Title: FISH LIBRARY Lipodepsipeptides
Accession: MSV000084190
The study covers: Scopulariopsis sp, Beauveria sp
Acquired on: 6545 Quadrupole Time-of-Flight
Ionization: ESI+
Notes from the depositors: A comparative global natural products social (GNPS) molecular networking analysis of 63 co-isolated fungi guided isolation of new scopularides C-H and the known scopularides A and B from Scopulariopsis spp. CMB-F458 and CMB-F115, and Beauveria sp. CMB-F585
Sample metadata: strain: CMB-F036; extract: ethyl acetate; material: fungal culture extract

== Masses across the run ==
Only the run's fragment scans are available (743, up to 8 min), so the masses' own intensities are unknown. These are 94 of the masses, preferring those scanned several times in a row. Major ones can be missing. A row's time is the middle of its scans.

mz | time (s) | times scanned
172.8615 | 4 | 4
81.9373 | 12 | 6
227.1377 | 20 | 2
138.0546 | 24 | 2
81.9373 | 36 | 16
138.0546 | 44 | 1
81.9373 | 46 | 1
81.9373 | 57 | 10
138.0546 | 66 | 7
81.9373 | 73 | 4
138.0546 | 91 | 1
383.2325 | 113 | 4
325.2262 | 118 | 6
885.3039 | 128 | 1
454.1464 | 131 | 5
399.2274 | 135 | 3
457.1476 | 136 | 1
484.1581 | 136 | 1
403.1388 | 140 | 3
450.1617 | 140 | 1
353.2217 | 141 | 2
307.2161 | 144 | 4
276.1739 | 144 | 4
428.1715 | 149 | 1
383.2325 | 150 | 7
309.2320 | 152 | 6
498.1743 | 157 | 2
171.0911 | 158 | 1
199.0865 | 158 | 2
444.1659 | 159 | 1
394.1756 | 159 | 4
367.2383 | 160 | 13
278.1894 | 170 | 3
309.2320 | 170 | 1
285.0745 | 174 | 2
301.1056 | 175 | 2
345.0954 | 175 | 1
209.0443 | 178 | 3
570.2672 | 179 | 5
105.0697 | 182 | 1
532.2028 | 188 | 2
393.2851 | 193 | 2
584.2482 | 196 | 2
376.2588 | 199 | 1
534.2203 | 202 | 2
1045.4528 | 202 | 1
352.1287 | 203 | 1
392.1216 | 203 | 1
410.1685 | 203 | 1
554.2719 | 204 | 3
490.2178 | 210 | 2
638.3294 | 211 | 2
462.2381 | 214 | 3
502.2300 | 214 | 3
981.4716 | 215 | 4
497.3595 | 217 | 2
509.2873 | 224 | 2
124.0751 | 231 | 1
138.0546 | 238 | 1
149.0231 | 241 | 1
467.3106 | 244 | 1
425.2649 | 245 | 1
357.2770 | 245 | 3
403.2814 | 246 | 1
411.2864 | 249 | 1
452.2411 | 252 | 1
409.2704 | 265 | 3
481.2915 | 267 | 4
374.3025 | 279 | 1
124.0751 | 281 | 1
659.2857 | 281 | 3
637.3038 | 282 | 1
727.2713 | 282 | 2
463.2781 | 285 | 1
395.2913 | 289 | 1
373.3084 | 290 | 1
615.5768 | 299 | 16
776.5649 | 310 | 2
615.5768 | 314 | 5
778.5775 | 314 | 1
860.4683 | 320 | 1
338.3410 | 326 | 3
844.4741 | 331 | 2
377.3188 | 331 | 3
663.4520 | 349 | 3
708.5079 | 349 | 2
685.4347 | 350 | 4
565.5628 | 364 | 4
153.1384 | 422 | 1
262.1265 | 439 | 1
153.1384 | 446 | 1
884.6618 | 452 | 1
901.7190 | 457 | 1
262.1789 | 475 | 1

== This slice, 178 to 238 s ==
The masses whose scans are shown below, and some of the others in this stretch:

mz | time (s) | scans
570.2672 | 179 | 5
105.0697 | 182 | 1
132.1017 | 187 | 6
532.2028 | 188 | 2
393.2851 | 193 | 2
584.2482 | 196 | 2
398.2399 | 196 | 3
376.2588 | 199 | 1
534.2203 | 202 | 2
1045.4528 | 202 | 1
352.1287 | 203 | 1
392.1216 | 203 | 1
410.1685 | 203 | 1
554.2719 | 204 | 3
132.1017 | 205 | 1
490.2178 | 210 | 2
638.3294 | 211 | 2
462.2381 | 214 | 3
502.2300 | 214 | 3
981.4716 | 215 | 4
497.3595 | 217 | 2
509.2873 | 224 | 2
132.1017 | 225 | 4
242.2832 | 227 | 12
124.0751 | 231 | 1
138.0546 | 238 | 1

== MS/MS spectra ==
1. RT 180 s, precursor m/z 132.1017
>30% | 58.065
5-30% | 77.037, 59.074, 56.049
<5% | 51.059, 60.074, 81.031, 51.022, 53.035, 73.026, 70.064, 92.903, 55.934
C6H14NO2+; most likely C6H13NO2 as [M+H]+. No structure assigned.
Peak assignments: 56.049 = C3H6N+ (C3H8O2 lost) | 58.065 = C3H8N+ (C3H6O2 lost)
Possible structures (probability): Alanine betaine, CC(C(=O)[O-])[N+](C)(C)C as [M+H]+ (32%) | (2-methoxy-2-oxoethyl)-trimethylazanium, COC(=O)C[N+](C)(C)C as [M]+ (7%) | Beta-alanine betaine, C[N+](C)(C)CCC(=O)[O-] as [M+H]+ (4%) | (3-hydroxy-2-oxopropyl)-trimethylazanium, C[N+](C)(C)CC(=O)CO as [M]+ (4%) | other (53%)

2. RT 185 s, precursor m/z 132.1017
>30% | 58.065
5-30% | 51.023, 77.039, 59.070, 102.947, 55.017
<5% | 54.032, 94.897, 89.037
C6H14NO2+; most likely C6H13NO2 as [M+H]+. No structure assigned.
Peak assignments: 51.023 = C4H3+ | 55.017 = C3H3O+ | 58.065 = C3H8N+ (C3H6O2 lost)
Possible structures (probability): Alanine betaine, CC(C(=O)[O-])[N+](C)(C)C as [M+H]+ (33%) | (2-methoxy-2-oxoethyl)-trimethylazanium, COC(=O)C[N+](C)(C)C as [M]+ (7%) | Beta-alanine betaine, C[N+](C)(C)CCC(=O)[O-] as [M+H]+ (4%) | (3-hydroxy-2-oxopropyl)-trimethylazanium, C[N+](C)(C)CC(=O)CO as [M]+ (4%) | other (52%)

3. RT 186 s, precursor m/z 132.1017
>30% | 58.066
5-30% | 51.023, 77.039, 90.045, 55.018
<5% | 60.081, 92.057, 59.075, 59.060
C6H14NO2+; most likely C6H13NO2 as [M+H]+. No structure assigned.
Peak assignments: 51.023 = C4H3+ | 55.018 = C3H3O+ | 58.066 = C3H8N+ (C3H6O2 lost)
Possible structures (probability): Alanine betaine, CC(C(=O)[O-])[N+](C)(C)C as [M+H]+ (32%) | (2-methoxy-2-oxoethyl)-trimethylazanium, COC(=O)C[N+](C)(C)C as [M]+ (7%) | Beta-alanine betaine, C[N+](C)(C)CCC(=O)[O-] as [M+H]+ (4%) | (3-hydroxy-2-oxopropyl)-trimethylazanium, C[N+](C)(C)CC(=O)CO as [M]+ (4%) | other (53%)

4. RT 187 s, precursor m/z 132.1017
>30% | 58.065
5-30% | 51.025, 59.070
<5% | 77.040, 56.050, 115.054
Ion formula C6H14NO2+; adduct and structure open. A better scan would help confirm this.
Peak assignments: 56.050 = C3H6N+ (C3H8O2 lost) | 58.065 = C3H8N+ (C3H6O2 lost)
Possible structures (probability): Alanine betaine, CC(C(=O)[O-])[N+](C)(C)C as [M+H]+ (26%) | (2-methoxy-2-oxoethyl)-trimethylazanium, COC(=O)C[N+](C)(C)C as [M]+ (5%) | Beta-alanine betaine, C[N+](C)(C)CCC(=O)[O-] as [M+H]+ (4%) | (3-hydroxy-2-oxopropyl)-trimethylazanium, C[N+](C)(C)CC(=O)CO as [M]+ (3%) | other (62%)

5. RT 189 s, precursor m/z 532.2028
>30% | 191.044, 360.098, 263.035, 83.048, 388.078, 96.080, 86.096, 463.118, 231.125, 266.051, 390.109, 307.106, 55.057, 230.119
Low-mass fragments fit 86.096 C5H12N+.

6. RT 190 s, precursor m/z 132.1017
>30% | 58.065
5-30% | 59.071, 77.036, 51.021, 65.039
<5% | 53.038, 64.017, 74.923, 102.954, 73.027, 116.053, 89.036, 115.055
C6H14NO2+; most likely C6H13NO2 as [M+H]+. No structure assigned.
Peak assignments: 51.021 = C4H3+ | 53.038 = C4H5+ | 58.065 = C3H8N+ (C3H6O2 lost) | 65.039 = C5H5+
Possible structures (probability): Alanine betaine, CC(C(=O)[O-])[N+](C)(C)C as [M+H]+ (32%) | (2-methoxy-2-oxoethyl)-trimethylazanium, COC(=O)C[N+](C)(C)C as [M]+ (7%) | Beta-alanine betaine, C[N+](C)(C)CCC(=O)[O-] as [M+H]+ (4%) | (3-hydroxy-2-oxopropyl)-trimethylazanium, C[N+](C)(C)CC(=O)CO as [M]+ (4%) | other (53%)

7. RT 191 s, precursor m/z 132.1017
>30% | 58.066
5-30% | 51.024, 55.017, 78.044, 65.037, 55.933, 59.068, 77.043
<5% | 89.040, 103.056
Ion formula C6H14NO2+; adduct and structure open.
Peak assignments: 51.024 = C4H3+ | 55.017 = C3H3O+ | 58.066 = C3H8N+ (C3H6O2 lost) | 65.037 = C5H5+
Possible structures (probability): Alanine betaine, CC(C(=O)[O-])[N+](C)(C)C as [M+H]+ (28%) | (2-methoxy-2-oxoethyl)-trimethylazanium, COC(=O)C[N+](C)(C)C as [M]+ (6%) | Beta-alanine betaine, C[N+](C)(C)CCC(=O)[O-] as [M+H]+ (5%) | (3-hydroxy-2-oxopropyl)-trimethylazanium, C[N+](C)(C)CC(=O)CO as [M]+ (3%) | other (58%)

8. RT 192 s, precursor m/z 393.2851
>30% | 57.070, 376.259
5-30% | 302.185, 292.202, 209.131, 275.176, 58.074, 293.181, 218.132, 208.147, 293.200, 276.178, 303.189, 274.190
Tentatively CC(C)(C)C(=O)Nc1cc(NC(=O)C(C)(C)C)cc(NC(=O)C(C)(C)C)c1 (C21H33N3O3, [M+NH4]+).
Peak assignments: 57.070 = C4H9+ | 209.131 = C16H17+ | 274.190 = C16H24N3O+ (C5H13NO2 lost) | 275.176 = C16H23N2O2+ (C5H14N2O lost) | 292.202 = C16H26N3O2+ (C5H11NO lost) | 293.200 = C20H25N2+ | 376.259 = C21H34N3O3+ (NH3 lost)
Possible structures for C21H33N3O3 [M+NH4]+ (probability): CC(C)(C)C(=O)Nc1cc(NC(=O)C(C)(C)C)cc(NC(=O)C(C)(C)C)c1 (70%) | CC(C)(C)C(=O)Nc1cccc(NC(=O)C(C)(C)C)c1NC(=O)C(C)(C)C (4%) | other (26%)

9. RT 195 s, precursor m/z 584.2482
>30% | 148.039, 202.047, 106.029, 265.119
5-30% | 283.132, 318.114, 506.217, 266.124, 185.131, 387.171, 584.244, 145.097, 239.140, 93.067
C31H37NO10, [M+H]+: Pyripyropene A or an isomer (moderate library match). CC(=O)OCC1(C)C(OC(C)=O)CCC2(C)C1CC(OC(C)=O)C1(C)Oc3cc(-c4cccnc4)oc(=O)c3C(O)C21.
Peak assignments: 106.029 = C6H4NO+ | 148.039 = C8H6NO2+ | 185.131 = C14H17+ | 239.140 = C17H19O+ | 265.119 = C18H17O2+ | 283.132 = C18H19O3+ | 506.217 = C29H32NO7+ (C2H6O3 lost) | 584.244 = C31H38NO10+ (precursor)

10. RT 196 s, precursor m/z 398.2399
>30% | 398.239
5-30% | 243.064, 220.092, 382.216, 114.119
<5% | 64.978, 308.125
Ion formula C21H33N3NaO3+; adduct and structure open. Another ion of the same compound would help confirm this.

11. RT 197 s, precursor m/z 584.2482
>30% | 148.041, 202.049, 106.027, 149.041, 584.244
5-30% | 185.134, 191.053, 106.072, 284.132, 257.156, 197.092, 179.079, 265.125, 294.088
Ion formula C31H38NO10+; adduct and structure open.
Peak assignments: 106.027 = C6H4NO+ | 185.134 = C14H17+ | 191.053 = C7H11O6+ | 202.049 = C11H8NO3+ | 265.125 = C11H21O7+ | 284.132 = C10H22NO8+ | 584.244 = C31H38NO10+ (precursor)

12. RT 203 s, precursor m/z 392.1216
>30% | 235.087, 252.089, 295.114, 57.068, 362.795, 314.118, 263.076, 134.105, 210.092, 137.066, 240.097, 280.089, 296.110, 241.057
Ranked ion formulas (unconfirmed): C16H21F3N3O3S+, score 0.21. Low-mass fragments fit 57.068 C4H9+.

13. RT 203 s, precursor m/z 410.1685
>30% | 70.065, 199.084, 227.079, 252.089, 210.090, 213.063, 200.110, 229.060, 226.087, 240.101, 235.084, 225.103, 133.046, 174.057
Low-mass fragments fit 70.065 C4H8N+.

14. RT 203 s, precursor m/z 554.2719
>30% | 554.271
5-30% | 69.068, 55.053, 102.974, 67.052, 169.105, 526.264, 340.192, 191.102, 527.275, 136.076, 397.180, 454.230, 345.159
Low-mass fragments fit 55.053 C4H7+.

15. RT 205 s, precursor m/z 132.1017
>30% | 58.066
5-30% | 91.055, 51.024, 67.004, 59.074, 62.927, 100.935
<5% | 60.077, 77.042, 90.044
Ion formula C6H14NO2+; adduct and structure open. A better scan would help confirm this.
Peak assignments: 51.024 = C4H3+ | 58.066 = C3H8N+ (C3H6O2 lost)
Possible structures (probability): Alanine betaine, CC(C(=O)[O-])[N+](C)(C)C as [M+H]+ (30%) | (2-methoxy-2-oxoethyl)-trimethylazanium, COC(=O)C[N+](C)(C)C as [M]+ (6%) | Beta-alanine betaine, C[N+](C)(C)CCC(=O)[O-] as [M+H]+ (4%) | (3-hydroxy-2-oxopropyl)-trimethylazanium, C[N+](C)(C)CC(=O)CO as [M]+ (3%) | other (57%)

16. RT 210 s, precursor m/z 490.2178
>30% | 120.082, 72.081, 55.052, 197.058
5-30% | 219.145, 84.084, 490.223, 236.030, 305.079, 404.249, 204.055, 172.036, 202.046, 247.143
Low-mass fragments fit 72.081 C4H10N+, 55.052 C4H7+.

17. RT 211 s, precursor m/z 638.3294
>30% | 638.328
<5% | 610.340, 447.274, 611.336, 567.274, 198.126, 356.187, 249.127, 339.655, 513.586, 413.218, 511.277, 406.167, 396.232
Mass differences fit CO to 610.340.

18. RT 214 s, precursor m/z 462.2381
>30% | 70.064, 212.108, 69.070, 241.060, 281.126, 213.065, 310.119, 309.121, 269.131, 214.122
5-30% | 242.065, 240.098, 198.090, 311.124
Ranked ion formulas (unconfirmed): C27H32N3O4+, score 0.09. Low-mass fragments fit 70.064 C4H8N+, 69.070 C5H9+.

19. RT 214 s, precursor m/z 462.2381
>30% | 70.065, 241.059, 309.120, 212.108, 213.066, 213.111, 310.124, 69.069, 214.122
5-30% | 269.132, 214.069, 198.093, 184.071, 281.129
Low-mass fragments fit 70.065 C4H8N+, 69.069 C5H9+.

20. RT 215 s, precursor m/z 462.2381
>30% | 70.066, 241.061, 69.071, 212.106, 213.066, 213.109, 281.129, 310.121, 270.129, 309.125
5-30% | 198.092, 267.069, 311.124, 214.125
Low-mass fragments fit 70.066 C4H8N+, 69.071 C5H9+.

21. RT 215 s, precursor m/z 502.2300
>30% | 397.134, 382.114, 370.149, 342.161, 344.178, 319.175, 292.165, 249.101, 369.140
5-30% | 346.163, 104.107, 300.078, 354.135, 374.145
Low-mass fragments fit 104.107 C5H14NO+.

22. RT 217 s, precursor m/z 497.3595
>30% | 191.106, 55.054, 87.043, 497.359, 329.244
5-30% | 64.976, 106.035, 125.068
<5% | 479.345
Ranked ion formulas (unconfirmed): C32H49O4+, score 0.81; C27H49N2O6+, score 0.17. If C32H49O4+: fragment formulas: 479.345 C32H47O3+, 329.244 C22H33O2+, 191.106 C12H15O2+, 87.043 C4H7O2+, 55.054 C4H7+.

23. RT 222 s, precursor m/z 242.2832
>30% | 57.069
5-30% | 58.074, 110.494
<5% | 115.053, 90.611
Ion formula C16H36N+; adduct and structure open. Likely class: Organonitrogen compounds.
Peak assignments: 57.069 = C4H9+ (C12H27N lost)

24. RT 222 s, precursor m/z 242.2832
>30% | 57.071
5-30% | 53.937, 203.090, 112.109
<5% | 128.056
Ion formula C16H36N+; adduct and structure open.
Peak assignments: 57.071 = C4H9+ (C12H27N lost)

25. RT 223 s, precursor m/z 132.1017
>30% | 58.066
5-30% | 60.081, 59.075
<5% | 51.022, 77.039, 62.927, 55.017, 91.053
Ion formula C6H14NO2+; adduct and structure open.
Peak assignments: 51.022 = C4H3+ | 58.066 = C3H8N+ (C3H6O2 lost) | 60.081 = C3H10N+ (C3H4O2 lost)
Possible structures (probability): Alanine betaine, CC(C(=O)[O-])[N+](C)(C)C as [M+H]+ (28%) | (2-methoxy-2-oxoethyl)-trimethylazanium, COC(=O)C[N+](C)(C)C as [M]+ (6%) | Beta-alanine betaine, C[N+](C)(C)CCC(=O)[O-] as [M+H]+ (5%) | (3-hydroxy-2-oxopropyl)-trimethylazanium, C[N+](C)(C)CC(=O)CO as [M]+ (3%) | other (58%)

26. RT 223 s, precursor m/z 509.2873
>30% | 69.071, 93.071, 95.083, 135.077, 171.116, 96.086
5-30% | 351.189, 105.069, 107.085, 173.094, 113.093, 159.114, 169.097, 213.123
Low-mass fragments fit 93.071 C7H9+, 69.071 C5H9+.

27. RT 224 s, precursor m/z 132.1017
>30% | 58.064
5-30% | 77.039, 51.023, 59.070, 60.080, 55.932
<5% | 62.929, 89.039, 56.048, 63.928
Ion formula C6H14NO2+; adduct and structure open. A better scan would help confirm this.
Peak assignments: 51.023 = C4H3+ | 58.064 = C3H8N+ (C3H6O2 lost) | 60.080 = C3H10N+ (C3H4O2 lost)
Possible structures (probability): Alanine betaine, CC(C(=O)[O-])[N+](C)(C)C as [M+H]+ (26%) | (2-methoxy-2-oxoethyl)-trimethylazanium, COC(=O)C[N+](C)(C)C as [M]+ (5%) | Beta-alanine betaine, C[N+](C)(C)CCC(=O)[O-] as [M+H]+ (4%) | (3-hydroxy-2-oxopropyl)-trimethylazanium, C[N+](C)(C)CC(=O)CO as [M]+ (3%) | other (62%)

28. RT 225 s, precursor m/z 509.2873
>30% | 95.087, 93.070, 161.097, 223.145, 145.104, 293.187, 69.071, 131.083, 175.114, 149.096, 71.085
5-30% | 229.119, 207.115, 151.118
Low-mass fragments fit 93.070 C7H9+, 71.085 C5H11+, 69.071 C5H9+.

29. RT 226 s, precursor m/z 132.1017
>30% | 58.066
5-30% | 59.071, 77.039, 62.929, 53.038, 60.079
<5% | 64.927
[M+H]+ of C6H13NO2; a weak lead is Beta-alanine betaine, C[N+](C)(C)CCC(=O)[O-] or something close to it.
Peak assignments: 53.038 = C4H5+ | 58.066 = C3H8N+ (C3H6O2 lost) | 60.079 = C3H10N+ (C3H4O2 lost)

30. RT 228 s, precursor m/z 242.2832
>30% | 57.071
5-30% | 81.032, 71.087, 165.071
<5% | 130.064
Ion formula C16H36N+; adduct and structure open.
Peak assignments: 57.071 = C4H9+ (C12H27N lost) | 71.087 = C5H11+ (C11H25N lost)

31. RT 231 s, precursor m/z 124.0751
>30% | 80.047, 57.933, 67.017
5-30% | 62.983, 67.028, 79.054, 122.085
C7H10NO+; most likely C7H9NO as [M+H]+. No structure assigned.
Peak assignments: 67.017 = C4H3O+ (C3H7N lost) | 79.054 = C6H7+ (CH3NO lost) | 80.047 = C5H6N+ (C2H4O lost)
Possible structures for C7H9NO [M+H]+ (probability): 4-amino-2-methylphenol, Cc1cc(N)ccc1O (4%) | 1-pyridin-3-ylethanol, CC(O)c1cccnc1 (4%) | OC1CCc2cccn21 (in silico) (3%) | other (89%)

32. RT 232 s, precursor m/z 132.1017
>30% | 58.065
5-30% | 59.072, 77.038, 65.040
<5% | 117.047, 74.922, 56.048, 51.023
C6H14NO2+; most likely C6H13NO2 as [M+H]+. No structure assigned.
Peak assignments: 58.065 = C3H8N+ (C3H6O2 lost) | 65.040 = C5H5+
Possible structures (probability): Alanine betaine, CC(C(=O)[O-])[N+](C)(C)C as [M+H]+ (33%) | (2-methoxy-2-oxoethyl)-trimethylazanium, COC(=O)C[N+](C)(C)C as [M]+ (7%) | Beta-alanine betaine, C[N+](C)(C)CCC(=O)[O-] as [M+H]+ (4%) | (3-hydroxy-2-oxopropyl)-trimethylazanium, C[N+](C)(C)CC(=O)CO as [M]+ (4%) | other (52%)

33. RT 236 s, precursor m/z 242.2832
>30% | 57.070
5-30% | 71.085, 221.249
Ion formula C16H36N+; adduct and structure open.
Peak assignments: 57.070 = C4H9+ (C12H27N lost) | 71.085 = C5H11+ (C11H25N lost)

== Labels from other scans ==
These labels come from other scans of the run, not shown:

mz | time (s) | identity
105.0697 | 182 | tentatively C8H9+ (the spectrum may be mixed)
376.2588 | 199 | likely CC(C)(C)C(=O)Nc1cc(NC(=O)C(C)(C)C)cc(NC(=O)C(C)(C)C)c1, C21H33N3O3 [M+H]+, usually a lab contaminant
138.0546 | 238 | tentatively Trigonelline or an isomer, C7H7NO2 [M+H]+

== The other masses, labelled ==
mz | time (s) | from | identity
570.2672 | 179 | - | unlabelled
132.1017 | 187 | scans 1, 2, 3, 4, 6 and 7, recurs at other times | probably C6H13NO2 [M+H]+ (perhaps background, or a peak's tail)
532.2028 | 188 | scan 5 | unlabelled
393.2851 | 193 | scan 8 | tentatively CC(C)(C)C(=O)Nc1cc(NC(=O)C(C)(C)C)cc(NC(=O)C(C)(C)C)c1, C21H33N3O3 [M+NH4]+, usually a lab contaminant
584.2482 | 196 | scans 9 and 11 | tentatively Pyripyropene A or an isomer, C31H37NO10 [M+H]+
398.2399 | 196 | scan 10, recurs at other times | probably C21H33N3NaO3+ (perhaps background, or a peak's tail)
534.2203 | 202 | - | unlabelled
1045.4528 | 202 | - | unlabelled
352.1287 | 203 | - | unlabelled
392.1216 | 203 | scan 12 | unlabelled
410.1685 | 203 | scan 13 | unlabelled
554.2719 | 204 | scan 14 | unlabelled
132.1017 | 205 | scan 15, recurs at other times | probably C6H14NO2+ (perhaps background, or a peak's tail)
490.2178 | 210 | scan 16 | unlabelled
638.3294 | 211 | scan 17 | unlabelled
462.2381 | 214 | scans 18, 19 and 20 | unlabelled
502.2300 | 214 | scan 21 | unlabelled
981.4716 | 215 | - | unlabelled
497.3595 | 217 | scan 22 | unlabelled
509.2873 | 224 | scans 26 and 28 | unlabelled
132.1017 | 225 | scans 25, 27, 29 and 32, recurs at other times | tentatively Beta-alanine betaine or an isomer, C6H13NO2 [M+H]+ (perhaps background, or a peak's tail)
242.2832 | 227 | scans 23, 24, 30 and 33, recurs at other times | C16H36N+ (perhaps background, or a peak's tail)
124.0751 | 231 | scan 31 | probably C7H9NO [M+H]+